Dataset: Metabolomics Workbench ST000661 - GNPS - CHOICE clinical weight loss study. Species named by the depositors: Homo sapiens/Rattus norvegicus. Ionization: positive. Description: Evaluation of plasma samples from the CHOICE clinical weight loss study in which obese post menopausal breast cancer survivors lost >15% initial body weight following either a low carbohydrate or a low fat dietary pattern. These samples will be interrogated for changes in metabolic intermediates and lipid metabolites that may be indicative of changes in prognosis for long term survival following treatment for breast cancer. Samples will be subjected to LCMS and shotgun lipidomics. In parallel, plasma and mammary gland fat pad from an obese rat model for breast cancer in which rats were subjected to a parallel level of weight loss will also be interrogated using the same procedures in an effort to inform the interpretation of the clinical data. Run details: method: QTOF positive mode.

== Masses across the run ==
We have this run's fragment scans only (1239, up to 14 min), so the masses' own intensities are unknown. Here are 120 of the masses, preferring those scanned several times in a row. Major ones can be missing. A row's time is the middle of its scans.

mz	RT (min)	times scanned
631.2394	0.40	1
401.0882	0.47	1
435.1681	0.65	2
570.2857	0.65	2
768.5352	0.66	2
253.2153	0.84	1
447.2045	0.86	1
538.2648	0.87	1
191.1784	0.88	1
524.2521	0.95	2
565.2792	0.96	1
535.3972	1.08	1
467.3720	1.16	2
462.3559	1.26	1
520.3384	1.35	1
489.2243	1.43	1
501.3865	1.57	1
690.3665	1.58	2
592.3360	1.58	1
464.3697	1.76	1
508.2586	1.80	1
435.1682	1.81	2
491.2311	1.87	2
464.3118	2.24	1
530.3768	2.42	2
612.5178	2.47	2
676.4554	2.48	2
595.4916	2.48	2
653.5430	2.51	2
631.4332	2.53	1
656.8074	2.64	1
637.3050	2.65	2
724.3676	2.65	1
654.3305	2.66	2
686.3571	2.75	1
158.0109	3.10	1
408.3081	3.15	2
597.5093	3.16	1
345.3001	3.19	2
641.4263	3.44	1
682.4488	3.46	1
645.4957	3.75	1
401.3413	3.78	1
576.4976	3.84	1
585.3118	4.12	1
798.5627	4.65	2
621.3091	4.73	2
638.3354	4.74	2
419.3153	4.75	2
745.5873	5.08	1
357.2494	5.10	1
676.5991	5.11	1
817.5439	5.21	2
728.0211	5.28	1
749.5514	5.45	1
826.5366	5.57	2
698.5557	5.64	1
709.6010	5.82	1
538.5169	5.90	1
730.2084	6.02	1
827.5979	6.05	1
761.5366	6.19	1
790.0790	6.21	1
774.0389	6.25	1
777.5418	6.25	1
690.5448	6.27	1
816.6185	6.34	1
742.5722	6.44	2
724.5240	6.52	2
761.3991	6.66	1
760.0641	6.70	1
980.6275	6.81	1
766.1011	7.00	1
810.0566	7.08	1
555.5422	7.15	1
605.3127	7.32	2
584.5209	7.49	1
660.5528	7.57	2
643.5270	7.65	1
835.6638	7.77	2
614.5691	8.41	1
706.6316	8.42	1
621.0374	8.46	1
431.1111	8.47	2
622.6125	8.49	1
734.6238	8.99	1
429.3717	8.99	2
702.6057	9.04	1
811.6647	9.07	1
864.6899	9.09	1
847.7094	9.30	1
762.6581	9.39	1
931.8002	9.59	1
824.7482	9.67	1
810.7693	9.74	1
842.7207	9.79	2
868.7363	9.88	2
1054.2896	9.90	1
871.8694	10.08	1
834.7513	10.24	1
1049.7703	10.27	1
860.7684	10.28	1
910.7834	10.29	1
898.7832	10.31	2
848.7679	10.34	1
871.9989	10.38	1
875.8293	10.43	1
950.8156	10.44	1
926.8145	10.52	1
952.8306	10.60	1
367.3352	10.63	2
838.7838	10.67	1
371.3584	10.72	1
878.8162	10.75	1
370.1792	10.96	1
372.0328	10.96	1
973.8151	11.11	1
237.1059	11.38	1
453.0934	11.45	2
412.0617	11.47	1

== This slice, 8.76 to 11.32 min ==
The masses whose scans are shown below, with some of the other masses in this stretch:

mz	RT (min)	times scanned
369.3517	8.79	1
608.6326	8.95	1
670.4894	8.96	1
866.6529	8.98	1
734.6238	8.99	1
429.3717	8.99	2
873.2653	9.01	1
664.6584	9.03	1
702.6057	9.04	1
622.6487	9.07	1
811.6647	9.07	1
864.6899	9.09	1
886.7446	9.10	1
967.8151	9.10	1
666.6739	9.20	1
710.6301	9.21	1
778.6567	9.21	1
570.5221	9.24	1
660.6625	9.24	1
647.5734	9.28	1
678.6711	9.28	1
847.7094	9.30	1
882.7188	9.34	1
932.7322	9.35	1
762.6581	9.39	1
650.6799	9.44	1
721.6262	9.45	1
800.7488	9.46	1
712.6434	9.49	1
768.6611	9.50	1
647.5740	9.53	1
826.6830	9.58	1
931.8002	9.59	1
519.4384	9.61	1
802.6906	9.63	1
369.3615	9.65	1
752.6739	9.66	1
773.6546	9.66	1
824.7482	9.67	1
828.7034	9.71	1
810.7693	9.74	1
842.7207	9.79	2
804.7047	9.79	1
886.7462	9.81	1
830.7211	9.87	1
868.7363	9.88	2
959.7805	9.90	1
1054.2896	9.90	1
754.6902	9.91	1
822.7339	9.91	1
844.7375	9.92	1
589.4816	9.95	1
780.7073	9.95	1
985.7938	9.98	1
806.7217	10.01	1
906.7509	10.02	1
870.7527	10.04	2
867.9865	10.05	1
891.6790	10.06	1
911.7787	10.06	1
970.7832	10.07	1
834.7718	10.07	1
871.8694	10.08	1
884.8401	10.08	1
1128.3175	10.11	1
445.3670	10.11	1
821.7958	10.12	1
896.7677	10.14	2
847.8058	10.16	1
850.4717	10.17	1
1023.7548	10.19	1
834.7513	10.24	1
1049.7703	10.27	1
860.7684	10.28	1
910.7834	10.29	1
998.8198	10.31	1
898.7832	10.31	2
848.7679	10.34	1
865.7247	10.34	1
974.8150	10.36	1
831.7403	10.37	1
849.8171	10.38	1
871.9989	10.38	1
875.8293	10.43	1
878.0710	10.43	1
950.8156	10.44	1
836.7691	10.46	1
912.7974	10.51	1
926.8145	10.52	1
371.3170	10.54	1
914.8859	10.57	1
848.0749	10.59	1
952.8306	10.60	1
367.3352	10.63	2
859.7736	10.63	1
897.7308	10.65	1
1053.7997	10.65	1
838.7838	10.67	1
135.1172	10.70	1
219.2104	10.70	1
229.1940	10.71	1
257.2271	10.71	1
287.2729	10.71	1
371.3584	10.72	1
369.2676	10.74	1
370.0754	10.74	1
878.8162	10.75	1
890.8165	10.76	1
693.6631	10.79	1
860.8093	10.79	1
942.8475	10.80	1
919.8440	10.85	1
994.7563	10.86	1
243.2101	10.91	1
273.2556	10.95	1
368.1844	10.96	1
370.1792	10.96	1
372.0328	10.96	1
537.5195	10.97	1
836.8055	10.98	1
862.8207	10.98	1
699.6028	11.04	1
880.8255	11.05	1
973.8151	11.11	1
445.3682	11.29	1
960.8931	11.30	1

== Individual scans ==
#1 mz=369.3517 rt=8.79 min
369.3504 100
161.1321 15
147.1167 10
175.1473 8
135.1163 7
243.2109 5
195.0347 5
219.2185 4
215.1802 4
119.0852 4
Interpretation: Tentatively Cholesterol, CC(C)CCCC(C)C1CCC2C3CC=C4CC(O)CCC4(C)C3CCC12C or a related isomer (C27H46O, [M+H-H2O]+). Confidence 0.58. Likely class: Steroids and steroid derivatives.
Candidates for C27H46O [M+H-H2O]+, with the chance of each: 29% Cholesterol, CC(C)CCCC(C)C1CCC2C3CC=C4CC(O)CCC4(C)C3CCC12C; 71% other
Assigned peaks: m/z 369.3504 precursor; m/z 243.2109 C18H27+; m/z 215.1802 C16H23+; m/z 161.1321 C12H17+; m/z 147.1167 C11H15+; m/z 135.1163 C10H15+; m/z 119.0852 C9H11+

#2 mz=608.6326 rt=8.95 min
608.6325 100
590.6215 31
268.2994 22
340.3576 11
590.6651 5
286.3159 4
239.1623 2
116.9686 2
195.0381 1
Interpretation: Ion C40H82NO2+, likely [M+H]+ of C40H81NO2; structure open. Confidence 0.99. Likely class: Fatty Acyls.
Assigned peaks: m/z 608.6325 precursor; m/z 590.6215 C40H80NO+ (H2O lost); m/z 340.3576 C22H46NO+; m/z 268.2994 C18H38N+

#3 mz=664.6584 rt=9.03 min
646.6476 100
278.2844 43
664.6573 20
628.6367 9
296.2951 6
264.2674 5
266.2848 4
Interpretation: The ion is C43H86NO3+. Confidence 1.00. Likely class: Sphingolipids.
Assigned peaks: m/z 664.6573 precursor; m/z 646.6476 C43H84NO2+ (H2O lost); m/z 628.6367 C43H82NO+ (2 H2O lost); m/z 296.2951 C19H38NO+; m/z 278.2844 C19H36N+; m/z 266.2848 C18H36N+

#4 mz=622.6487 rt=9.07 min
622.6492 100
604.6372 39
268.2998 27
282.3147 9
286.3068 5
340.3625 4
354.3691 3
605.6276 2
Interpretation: Ion C41H84NO2+, likely [M+H]+ of C41H83NO2; structure open. Confidence 0.98.
Candidates for C41H83NO2 [M+H]+, with the chance of each: 11% CCCCCCCCCCCCCCCCCCCCCCC(=O)NC(C)C(O)CCCCCCCCCCCCCCC (in silico); 89% other
Assigned peaks: m/z 622.6492 precursor; m/z 604.6372 C41H82NO+ (H2O lost); m/z 282.3147 C19H40N+; m/z 268.2998 C18H38N+

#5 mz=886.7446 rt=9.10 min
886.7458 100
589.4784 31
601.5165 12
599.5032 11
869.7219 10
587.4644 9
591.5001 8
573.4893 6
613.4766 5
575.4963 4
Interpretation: The ion is C55H100NO7+.

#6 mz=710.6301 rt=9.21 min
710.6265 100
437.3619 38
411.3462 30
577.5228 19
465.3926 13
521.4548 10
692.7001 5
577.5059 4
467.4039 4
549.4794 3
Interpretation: The ion is C43H84NO6+. Confidence 1.00. Likely class: Glycerolipids.
Assigned peaks: m/z 710.6265 precursor; m/z 577.5228 C40H67NO+•; m/z 577.5059 C36H67NO4+•; m/z 521.4548 C33H61O4+; m/z 465.3926 C29H53O4+; m/z 437.3619 C27H49O4+; m/z 411.3462 C25H47O4+

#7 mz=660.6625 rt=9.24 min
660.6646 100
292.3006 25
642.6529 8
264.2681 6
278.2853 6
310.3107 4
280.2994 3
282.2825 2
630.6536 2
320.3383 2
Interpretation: The ion is C44H86NO2+. Confidence 0.97. Likely class: Sphingolipids.
Assigned peaks: m/z 660.6646 precursor; m/z 642.6529 C44H84NO+ (H2O lost); m/z 630.6536 C43H84NO+ (CH2O lost); m/z 310.3107 C20H40NO+; m/z 292.3006 C20H38N+; m/z 280.2994 C19H38N+; m/z 278.2853 C19H36N+; m/z 264.2681 C18H34N+

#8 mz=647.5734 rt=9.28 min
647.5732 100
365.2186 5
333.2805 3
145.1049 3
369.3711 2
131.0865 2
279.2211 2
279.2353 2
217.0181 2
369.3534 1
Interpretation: Ion formula probably C45H75O2+.

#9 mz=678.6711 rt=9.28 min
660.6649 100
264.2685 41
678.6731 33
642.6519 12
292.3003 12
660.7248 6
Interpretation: [M+H]+ of Cer 18:1;O2/26:0, C44H87NO3 (rule-based lipid annotation).
Assigned peaks: m/z 678.6731 precursor; m/z 660.6649 C44H86NO2+ (H2O lost); m/z 292.3003 C20H38N+; m/z 264.2685 C18H34N+

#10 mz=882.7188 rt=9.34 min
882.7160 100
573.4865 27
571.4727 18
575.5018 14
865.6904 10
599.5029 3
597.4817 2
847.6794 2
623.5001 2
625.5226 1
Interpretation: Ion C55H96NO7+, likely [M+NH4]+ of C55H92O7; structure open. Confidence 0.74. Likely class: Glycerolipids.
Assigned peaks: m/z 882.7160 precursor; m/z 865.6904 C55H93O7+ (NH3 lost); m/z 847.6794 C55H91O6+ (H2O + NH3 lost); m/z 625.5226 C41H69O4+; m/z 599.5029 C39H67O4+; m/z 575.5018 C37H67O4+; m/z 573.4865 C37H65O4+; m/z 571.4727 C37H63O4+

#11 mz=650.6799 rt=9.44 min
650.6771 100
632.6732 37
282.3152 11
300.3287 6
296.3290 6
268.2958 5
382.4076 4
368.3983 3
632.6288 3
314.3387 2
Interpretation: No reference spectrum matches. Formula candidates: C43H88NO2+ 0.92. The first would be C43H87NO2 as [M+H]+. If C43H88NO2+: assigned ions: 632.6732 C43H86NO+, 282.3152 C19H40N+. Precursor loses H2O to 632.6732.

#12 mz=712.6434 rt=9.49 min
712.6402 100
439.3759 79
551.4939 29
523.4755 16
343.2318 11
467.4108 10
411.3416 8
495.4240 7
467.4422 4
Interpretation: Level 4: C43H86NO6+.
Assigned peaks: m/z 712.6402 precursor; m/z 467.4108 C29H55O4+

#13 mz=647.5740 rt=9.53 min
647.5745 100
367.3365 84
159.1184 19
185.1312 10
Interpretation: The ion is C45H75O2+. Confidence 0.91. Likely class: Steroids and steroid derivatives.
Candidates, with the chance of each: 22% C=C1CCC(OC(=O)CCCCCCCC=CCC=CCCCCC)CC1=CC=C1CCCC2(C)C1CCC2C(C)CCCC(C)C as [M+H]+; 11% CCCCCC=CCC=CCCCCCCCC(=O)OC1CCC2(C)C(=CC=C3C2CCC2(C)C3CCC2C(C)CCCC(C)C)C1 as [M+H]+; 10% CCCCCC=CCC=CCCCCCCCC(=O)OC1CCC2(C)C(=CCC3C2CCC2(C)C(C(C)CCC=C(C)C)CCC32)C1 as [M+H]+; 6% 24-hydroxycholesterol 3-linoleoate, CCCCCC=CCC=CCCCCCCCC(=O)OC1CCC2(C)C(=CCC3C2CCC2(C)C(C(C)CCC(O)C(C)C)CCC32)C1 as [M+H-H2O]+; 6% CCCCCCC=CC=CCCCCCCCC(=O)OC1CCC2(C)C(=CCC3C2CCC2(C)C(C(C)C=CCC(C)C)CCC32)C1 as [M+H]+; 45% other
Assigned peaks: m/z 647.5745 precursor; m/z 367.3365 C27H43+

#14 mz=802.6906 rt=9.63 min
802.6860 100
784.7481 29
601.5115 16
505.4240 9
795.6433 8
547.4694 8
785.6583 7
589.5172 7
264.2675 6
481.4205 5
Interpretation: The ion is best explained as C50H92NO6+.
Assigned peaks: m/z 802.6860 precursor; m/z 589.5172 C38H69O4+; m/z 505.4240 C32H57O4+; m/z 264.2675 C18H34N+

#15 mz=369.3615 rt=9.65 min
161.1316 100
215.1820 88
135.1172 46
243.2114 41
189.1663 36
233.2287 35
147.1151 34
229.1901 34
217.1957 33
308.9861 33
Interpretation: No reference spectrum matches. No formula scored well. By mass alone: 135.1172 C10H15+.

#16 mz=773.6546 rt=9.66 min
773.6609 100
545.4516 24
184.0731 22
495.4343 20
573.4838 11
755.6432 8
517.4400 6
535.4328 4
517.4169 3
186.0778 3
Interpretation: Level 3: SM 39:1;O2 | C44H89N2O6P | [M+H]+. Only the total of carbons and double bonds is known.
Assigned peaks: m/z 773.6609 precursor; m/z 755.6432 C44H88N2O5P+ (H2O lost); m/z 517.4400 C30H62O4P+; m/z 184.0731 C5H15NO4P+

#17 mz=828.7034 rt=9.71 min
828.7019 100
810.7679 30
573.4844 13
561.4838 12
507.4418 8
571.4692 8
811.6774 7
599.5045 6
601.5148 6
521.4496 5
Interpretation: [M+NH4]+ of TG 49:5, C52H90O6 (rule-based lipid annotation).
Assigned peaks: m/z 828.7019 precursor; m/z 599.5045 C39H67O4+; m/z 507.4418 C32H59O4+

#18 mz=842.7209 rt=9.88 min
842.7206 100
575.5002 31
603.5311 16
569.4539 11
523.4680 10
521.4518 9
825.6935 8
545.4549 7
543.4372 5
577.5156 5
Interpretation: triacylglycerol; TG 50:5; C53H92O6; [M+NH4]+.
Assigned peaks: m/z 842.7206 precursor; m/z 825.6935 C53H93O6+ (NH3 lost); m/z 545.4549 C35H61O4+

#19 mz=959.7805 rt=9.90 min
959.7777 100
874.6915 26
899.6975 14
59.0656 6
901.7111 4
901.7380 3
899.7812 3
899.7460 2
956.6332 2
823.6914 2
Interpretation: Ion formula probably C61H103N2O6+. This ion alone may not settle the call. Confidence 0.74.
Assigned peaks: m/z 959.7777 precursor; m/z 901.7380 C58H97N2O5+ (C3H6O lost); m/z 899.7460 C60H99O5+ (CH4N2O lost); m/z 899.6975 C58H93NO6+•; m/z 874.6915 C56H92NO6+ (C5H11N lost); m/z 823.6914 C52H91N2O5+

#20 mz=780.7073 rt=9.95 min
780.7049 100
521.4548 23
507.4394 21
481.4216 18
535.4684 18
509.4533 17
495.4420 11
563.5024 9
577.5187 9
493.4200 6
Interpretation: The ion is C48H94NO6+. Confidence 0.93. Likely class: Glycerolipids. This scan alone may not settle the call.
Assigned peaks: m/z 780.7049 precursor; m/z 577.5187 C37H69O4+; m/z 563.5024 C36H67O4+; m/z 521.4548 C33H61O4+; m/z 507.4394 C32H59O4+; m/z 495.4420 C31H59O4+

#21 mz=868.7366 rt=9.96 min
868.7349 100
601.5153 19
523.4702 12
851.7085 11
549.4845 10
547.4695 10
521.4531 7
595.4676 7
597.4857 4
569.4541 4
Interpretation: triacylglycerol; TG 52:6; C55H94O6; [M+NH4]+.
Assigned peaks: m/z 868.7349 precursor; m/z 597.4857 C39H65O4+; m/z 569.4541 C37H61O4+; m/z 523.4702 C33H63O4+

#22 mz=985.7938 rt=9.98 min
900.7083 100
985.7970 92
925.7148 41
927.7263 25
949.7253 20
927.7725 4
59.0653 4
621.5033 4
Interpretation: Ion formula probably C63H105N2O6+. This ion alone may not settle the call. Confidence 0.78.
Assigned peaks: m/z 985.7970 precursor; m/z 925.7148 C60H95NO6+•; m/z 900.7083 C58H94NO6+ (C5H11N lost); m/z 621.5033 C45H65O+

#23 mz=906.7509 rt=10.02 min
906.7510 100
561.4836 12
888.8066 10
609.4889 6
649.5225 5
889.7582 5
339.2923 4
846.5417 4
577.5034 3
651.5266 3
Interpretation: Ion formula probably C58H100NO6+.

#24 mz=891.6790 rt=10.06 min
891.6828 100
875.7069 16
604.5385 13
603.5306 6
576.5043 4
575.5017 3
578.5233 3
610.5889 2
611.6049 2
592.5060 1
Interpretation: The ion is C55H96KO6+. This ion alone may not settle the call.

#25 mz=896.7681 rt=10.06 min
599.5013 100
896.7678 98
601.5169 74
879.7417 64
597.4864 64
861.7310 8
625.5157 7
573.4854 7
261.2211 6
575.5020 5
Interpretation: triacylglycerol; TG 54:6; C57H98O6; [M+NH4]+.
Assigned peaks: m/z 896.7678 precursor; m/z 879.7417 C57H99O6+ (NH3 lost); m/z 861.7310 C57H97O5+ (H2O + NH3 lost); m/z 601.5169 C39H69O4+; m/z 599.5013 C39H67O4+; m/z 597.4864 C39H65O4+; m/z 575.5020 C37H67O4+; m/z 573.4854 C37H65O4+; m/z 261.2211 C18H29O+

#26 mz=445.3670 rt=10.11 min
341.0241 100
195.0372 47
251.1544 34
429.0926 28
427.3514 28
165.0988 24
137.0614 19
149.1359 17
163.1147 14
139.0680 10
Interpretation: Ion formula probably C29H49O3+. This scan alone may not settle the call. Much of the strong signal is not assigned to this ion.

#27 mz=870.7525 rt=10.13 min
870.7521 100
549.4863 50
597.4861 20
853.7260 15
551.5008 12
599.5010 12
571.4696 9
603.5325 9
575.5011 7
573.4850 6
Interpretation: Lipid: TG 52:5 (C55H96O6, [M+NH4]+). Sum composition; the individual chains are not resolved.
Assigned peaks: m/z 870.7521 precursor; m/z 853.7260 C55H97O6+ (NH3 lost); m/z 603.5325 C39H71O4+; m/z 599.5010 C39H67O4+; m/z 597.4861 C39H65O4+; m/z 575.5011 C37H67O4+; m/z 549.4863 C35H65O4+

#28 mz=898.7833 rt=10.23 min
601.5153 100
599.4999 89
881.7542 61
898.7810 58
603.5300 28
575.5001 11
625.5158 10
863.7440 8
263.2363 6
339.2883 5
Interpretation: triacylglycerol; TG 54:5; C57H100O6; [M+NH4]+.
Assigned peaks: m/z 898.7810 precursor; m/z 339.2883 C21H39O3+; m/z 263.2363 C18H31O+

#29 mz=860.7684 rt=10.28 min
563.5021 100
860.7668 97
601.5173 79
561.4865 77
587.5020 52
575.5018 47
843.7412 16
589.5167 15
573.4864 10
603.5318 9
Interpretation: [M+NH4]+ of TG 51:3, C54H98O6 (rule-based lipid annotation). Only the total of carbons and double bonds is known.
Assigned peaks: m/z 860.7668 precursor; m/z 843.7412 C54H99O6+ (NH3 lost); m/z 601.5173 C39H69O4+; m/z 589.5167 C38H69O4+; m/z 587.5020 C38H67O4+; m/z 575.5018 C37H67O4+; m/z 573.4864 C37H65O4+; m/z 563.5021 C36H67O4+; m/z 561.4865 C36H65O4+

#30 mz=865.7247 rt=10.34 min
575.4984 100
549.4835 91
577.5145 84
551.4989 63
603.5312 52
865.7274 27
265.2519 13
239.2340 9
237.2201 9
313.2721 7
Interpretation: Elutes with scan 29, and together they fit one molecule, C54H98O6, as [M+NH4]+ there and [M+Na]+ here. That would make the ion C54H98NaO6+.
Assigned peaks: m/z 865.7274 precursor; m/z 603.5312 C37H72NaO4+; m/z 577.5145 C35H70NaO4+; m/z 551.4989 C33H68NaO4+; m/z 549.4835 C33H66NaO4+; m/z 237.2201 C14H30NaO+

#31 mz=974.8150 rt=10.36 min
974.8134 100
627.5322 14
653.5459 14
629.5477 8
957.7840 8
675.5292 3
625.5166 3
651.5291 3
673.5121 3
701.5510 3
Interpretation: The ion is C63H108NO6+. This scan alone may not settle the call.

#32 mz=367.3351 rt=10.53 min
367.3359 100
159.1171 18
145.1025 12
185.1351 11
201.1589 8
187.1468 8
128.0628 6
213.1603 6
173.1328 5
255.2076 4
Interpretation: The ion is C27H43+.

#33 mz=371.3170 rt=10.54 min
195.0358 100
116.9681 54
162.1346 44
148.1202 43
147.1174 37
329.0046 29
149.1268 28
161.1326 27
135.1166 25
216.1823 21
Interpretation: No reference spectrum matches. No formula scored well. By mass alone: 161.1326 C12H17+, 147.1174 C11H15+, 135.1166 C10H15+.

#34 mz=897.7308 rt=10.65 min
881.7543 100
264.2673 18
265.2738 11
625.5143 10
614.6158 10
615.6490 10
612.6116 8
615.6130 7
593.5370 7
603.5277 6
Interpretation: Ion formula probably C55H102KO6+. This ion alone may not settle the call.

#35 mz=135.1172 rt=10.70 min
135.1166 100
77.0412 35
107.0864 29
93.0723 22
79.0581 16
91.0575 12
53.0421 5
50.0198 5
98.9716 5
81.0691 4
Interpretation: Ion formula probably C10H15+.

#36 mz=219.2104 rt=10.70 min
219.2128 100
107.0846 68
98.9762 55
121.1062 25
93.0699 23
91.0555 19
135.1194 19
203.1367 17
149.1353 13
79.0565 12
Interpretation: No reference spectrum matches. No formula scored well. By mass alone: 93.0699 C7H9+.

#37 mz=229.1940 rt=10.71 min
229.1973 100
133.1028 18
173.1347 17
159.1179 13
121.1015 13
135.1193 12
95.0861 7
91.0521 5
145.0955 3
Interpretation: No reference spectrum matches. No formula scored well. By mass alone: 121.1015 C9H13+, 95.0861 C7H11+.

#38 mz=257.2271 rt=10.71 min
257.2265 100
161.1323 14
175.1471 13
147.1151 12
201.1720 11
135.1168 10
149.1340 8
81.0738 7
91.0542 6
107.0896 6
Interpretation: The ion is C19H29+. This scan alone may not settle the call.

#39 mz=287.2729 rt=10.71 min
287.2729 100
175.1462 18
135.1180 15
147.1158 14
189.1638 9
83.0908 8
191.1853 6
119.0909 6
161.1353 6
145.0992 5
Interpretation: Ion formula probably C21H35+.

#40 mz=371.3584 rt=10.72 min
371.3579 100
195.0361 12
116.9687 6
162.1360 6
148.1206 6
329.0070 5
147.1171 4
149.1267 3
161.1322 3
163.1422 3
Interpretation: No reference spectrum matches. No formula scored well. By mass alone: 161.1322 C12H17+, 147.1171 C11H15+.

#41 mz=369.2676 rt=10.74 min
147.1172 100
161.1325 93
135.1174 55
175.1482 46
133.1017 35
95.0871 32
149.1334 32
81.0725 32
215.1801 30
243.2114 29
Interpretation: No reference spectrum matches. No formula scored well. By mass alone: 161.1325 C12H17+, 149.1334 C11H17+, 147.1172 C11H15+, 135.1174 C10H15+, 133.1017 C10H13+.

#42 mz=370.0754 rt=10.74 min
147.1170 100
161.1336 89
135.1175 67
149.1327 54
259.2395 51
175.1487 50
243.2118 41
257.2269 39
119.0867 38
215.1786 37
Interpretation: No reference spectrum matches. Formula candidates: C18H19Cl2FNO2+ 0.14. By mass alone: 149.1327 C11H17+, 147.1170 C11H15+, 135.1175 C10H15+.

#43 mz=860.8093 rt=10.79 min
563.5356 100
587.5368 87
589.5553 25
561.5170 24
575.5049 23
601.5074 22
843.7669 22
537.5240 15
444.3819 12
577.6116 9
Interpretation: The ion is C55H106NO5+. This scan alone may not settle the call.

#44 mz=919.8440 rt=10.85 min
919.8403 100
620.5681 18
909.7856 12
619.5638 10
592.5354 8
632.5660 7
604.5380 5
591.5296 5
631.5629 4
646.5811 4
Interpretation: Ion formula probably C58H112NO6+. What was isolated is the M+1 isotope of that ion.

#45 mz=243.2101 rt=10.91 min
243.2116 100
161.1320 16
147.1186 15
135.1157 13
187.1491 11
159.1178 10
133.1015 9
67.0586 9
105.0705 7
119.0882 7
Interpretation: Ion formula probably C18H27+. This scan alone may not settle the call.

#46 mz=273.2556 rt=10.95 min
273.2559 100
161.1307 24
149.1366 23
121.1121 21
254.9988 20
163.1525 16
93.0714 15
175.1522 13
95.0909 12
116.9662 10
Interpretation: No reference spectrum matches. No formula scored well.

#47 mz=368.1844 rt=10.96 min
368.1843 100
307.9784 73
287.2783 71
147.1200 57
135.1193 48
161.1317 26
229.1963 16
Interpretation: Ion formula probably C22H26NO4+. This scan alone may not settle the call. Much of the strong signal is not assigned to this ion.

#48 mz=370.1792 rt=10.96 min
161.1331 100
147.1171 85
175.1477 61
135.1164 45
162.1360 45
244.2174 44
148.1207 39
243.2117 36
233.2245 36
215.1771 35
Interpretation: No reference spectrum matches. No formula scored well. By mass alone: 161.1331 C12H17+, 147.1171 C11H15+, 135.1164 C10H15+.

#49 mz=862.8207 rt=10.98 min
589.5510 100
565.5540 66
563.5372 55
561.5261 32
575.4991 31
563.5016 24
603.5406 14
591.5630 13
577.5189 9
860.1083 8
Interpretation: The ion is C55H108NO5+. This scan alone may not settle the call.

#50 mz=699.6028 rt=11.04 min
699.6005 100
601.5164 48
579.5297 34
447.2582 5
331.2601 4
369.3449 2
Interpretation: Likely inorganic or metal-containing ion. Confidence 0.80.

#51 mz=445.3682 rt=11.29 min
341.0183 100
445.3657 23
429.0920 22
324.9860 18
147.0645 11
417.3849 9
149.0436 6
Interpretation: Likely siloxane background ion. Confidence 0.95.

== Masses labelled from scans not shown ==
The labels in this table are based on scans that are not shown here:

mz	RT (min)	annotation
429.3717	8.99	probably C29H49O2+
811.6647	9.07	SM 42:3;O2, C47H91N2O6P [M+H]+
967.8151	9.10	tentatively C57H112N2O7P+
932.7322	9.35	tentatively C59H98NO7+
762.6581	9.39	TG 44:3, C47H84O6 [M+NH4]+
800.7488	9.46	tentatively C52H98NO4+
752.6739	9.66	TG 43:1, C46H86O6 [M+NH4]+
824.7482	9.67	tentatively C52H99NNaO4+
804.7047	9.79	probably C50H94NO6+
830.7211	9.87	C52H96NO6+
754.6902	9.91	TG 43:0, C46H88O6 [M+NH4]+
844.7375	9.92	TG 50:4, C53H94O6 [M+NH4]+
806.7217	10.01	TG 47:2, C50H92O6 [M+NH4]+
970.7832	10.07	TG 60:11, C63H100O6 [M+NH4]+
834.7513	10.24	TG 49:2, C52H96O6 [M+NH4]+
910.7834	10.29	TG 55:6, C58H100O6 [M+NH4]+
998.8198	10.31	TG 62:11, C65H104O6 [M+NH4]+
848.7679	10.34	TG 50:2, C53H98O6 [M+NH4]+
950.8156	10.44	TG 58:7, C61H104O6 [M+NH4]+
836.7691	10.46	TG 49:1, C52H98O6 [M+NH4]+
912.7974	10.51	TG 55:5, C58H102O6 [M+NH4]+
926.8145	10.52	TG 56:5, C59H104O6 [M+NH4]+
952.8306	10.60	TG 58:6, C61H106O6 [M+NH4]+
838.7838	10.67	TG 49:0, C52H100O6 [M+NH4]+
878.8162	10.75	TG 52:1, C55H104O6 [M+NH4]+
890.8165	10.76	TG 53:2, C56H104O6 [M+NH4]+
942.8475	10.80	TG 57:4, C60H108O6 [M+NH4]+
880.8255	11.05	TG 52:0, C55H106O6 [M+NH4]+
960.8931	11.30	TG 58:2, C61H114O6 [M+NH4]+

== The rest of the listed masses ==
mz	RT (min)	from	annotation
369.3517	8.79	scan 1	tentatively Cholesterol or an isomer, C27H46O [M+H-H2O]+
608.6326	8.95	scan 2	probably C40H81NO2 [M+H]+
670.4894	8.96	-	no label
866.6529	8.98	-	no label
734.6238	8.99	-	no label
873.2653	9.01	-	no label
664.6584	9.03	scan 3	C43H86NO3+
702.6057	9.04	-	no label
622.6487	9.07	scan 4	probably C41H83NO2 [M+H]+
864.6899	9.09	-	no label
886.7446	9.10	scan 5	probably C55H100NO7+
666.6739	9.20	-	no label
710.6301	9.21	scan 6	C43H84NO6+
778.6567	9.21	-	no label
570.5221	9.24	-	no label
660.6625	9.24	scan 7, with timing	probably [M+H-H2O]+ of the molecule that gives 678.6711 (Cer 18:1;O2/26:0)
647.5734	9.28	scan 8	tentatively C45H75O2+
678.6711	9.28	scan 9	Cer 18:1;O2/26:0, C44H87NO3 [M+H]+
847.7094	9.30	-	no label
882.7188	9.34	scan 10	probably C55H92O7 [M+NH4]+
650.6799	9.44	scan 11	no label
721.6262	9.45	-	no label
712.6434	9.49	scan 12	C43H86NO6+
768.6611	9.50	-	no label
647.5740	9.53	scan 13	C45H75O2+
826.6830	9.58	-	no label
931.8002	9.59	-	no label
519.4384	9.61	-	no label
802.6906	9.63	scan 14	C50H92NO6+
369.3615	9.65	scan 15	no label
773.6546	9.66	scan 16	SM 39:1;O2, C44H89N2O6P [M+H]+
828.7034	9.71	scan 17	TG 49:5, C52H90O6 [M+NH4]+
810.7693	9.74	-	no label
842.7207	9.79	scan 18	TG 50:5, C53H92O6 [M+NH4]+
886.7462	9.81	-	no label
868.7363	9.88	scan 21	TG 52:6, C55H94O6 [M+NH4]+
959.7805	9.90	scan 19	tentatively C61H103N2O6+
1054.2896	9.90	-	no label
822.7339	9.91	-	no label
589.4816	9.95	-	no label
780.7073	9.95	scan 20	probably C48H94NO6+
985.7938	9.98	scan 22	tentatively C63H105N2O6+
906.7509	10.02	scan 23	tentatively C58H100NO6+
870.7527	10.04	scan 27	TG 52:5, C55H96O6 [M+NH4]+
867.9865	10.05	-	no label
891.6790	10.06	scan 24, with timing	probably [M+K]+ of the molecule that gives 870.7527 (TG 52:5)
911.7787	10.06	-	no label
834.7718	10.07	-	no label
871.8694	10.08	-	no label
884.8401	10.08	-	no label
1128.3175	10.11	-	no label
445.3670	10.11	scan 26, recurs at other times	tentatively C29H49O3+ (the spectrum may be mixed) (perhaps background, or a peak's tail)
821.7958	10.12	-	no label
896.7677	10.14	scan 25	TG 54:6, C57H98O6 [M+NH4]+
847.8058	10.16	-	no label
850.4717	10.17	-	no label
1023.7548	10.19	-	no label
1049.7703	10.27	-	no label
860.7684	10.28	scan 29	TG 51:3, C54H98O6 [M+NH4]+
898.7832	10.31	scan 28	TG 54:5, C57H100O6 [M+NH4]+
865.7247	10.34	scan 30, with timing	probably [M+Na]+ of the molecule that gives 860.7684 (TG 51:3)
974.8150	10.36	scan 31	probably C63H108NO6+
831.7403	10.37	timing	probably [M+H]+ of the molecule that gives 848.7679 (TG 50:2)
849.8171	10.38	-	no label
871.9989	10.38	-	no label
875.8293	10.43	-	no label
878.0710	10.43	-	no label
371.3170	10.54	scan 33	no label
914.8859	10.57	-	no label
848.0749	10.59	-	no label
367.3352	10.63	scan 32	probably C27H43+
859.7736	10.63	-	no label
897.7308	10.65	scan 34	tentatively C55H102KO6+
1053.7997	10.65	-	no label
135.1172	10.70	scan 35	tentatively C10H15+
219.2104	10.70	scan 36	no label
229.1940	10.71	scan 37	no label
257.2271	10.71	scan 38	probably C19H29+
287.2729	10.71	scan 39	tentatively C21H35+
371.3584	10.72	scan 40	no label
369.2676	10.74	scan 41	no label
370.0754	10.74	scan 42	no label
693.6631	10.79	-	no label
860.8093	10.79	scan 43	probably C55H106NO5+
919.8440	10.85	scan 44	perhaps an isotope peak of C58H112NO6+
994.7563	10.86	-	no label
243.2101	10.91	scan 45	tentatively C18H27+
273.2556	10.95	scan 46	no label
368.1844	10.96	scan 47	tentatively C22H26NO4+ (the spectrum may be mixed)
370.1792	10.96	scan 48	no label
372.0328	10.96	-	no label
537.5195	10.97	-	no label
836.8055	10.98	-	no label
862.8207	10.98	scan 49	probably C55H108NO5+
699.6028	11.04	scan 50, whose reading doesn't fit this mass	no label
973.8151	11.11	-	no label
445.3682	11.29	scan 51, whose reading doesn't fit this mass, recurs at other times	no label (perhaps background, or a peak's tail)

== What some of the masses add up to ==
- At 9.28 min, 2 masses probably come from one molecule, Cer 18:1;O2/26:0 (C44H87NO3): 678.6711 [M+H]+ and 660.6625 [M+H-H2O]+.
- At 10.04 min, 2 masses probably come from one molecule, TG 52:5 (C55H96O6): 870.7527 [M+NH4]+ and 891.6790 [M+K]+.
- At 10.28 min, 2 masses probably come from one molecule, TG 51:3 (C54H98O6): 860.7684 [M+NH4]+ and 865.7247 [M+Na]+.
- At 10.34 min, 2 masses probably come from one molecule, TG 50:2 (C53H98O6): 848.7679 [M+NH4]+ and 831.7403 [M+H]+.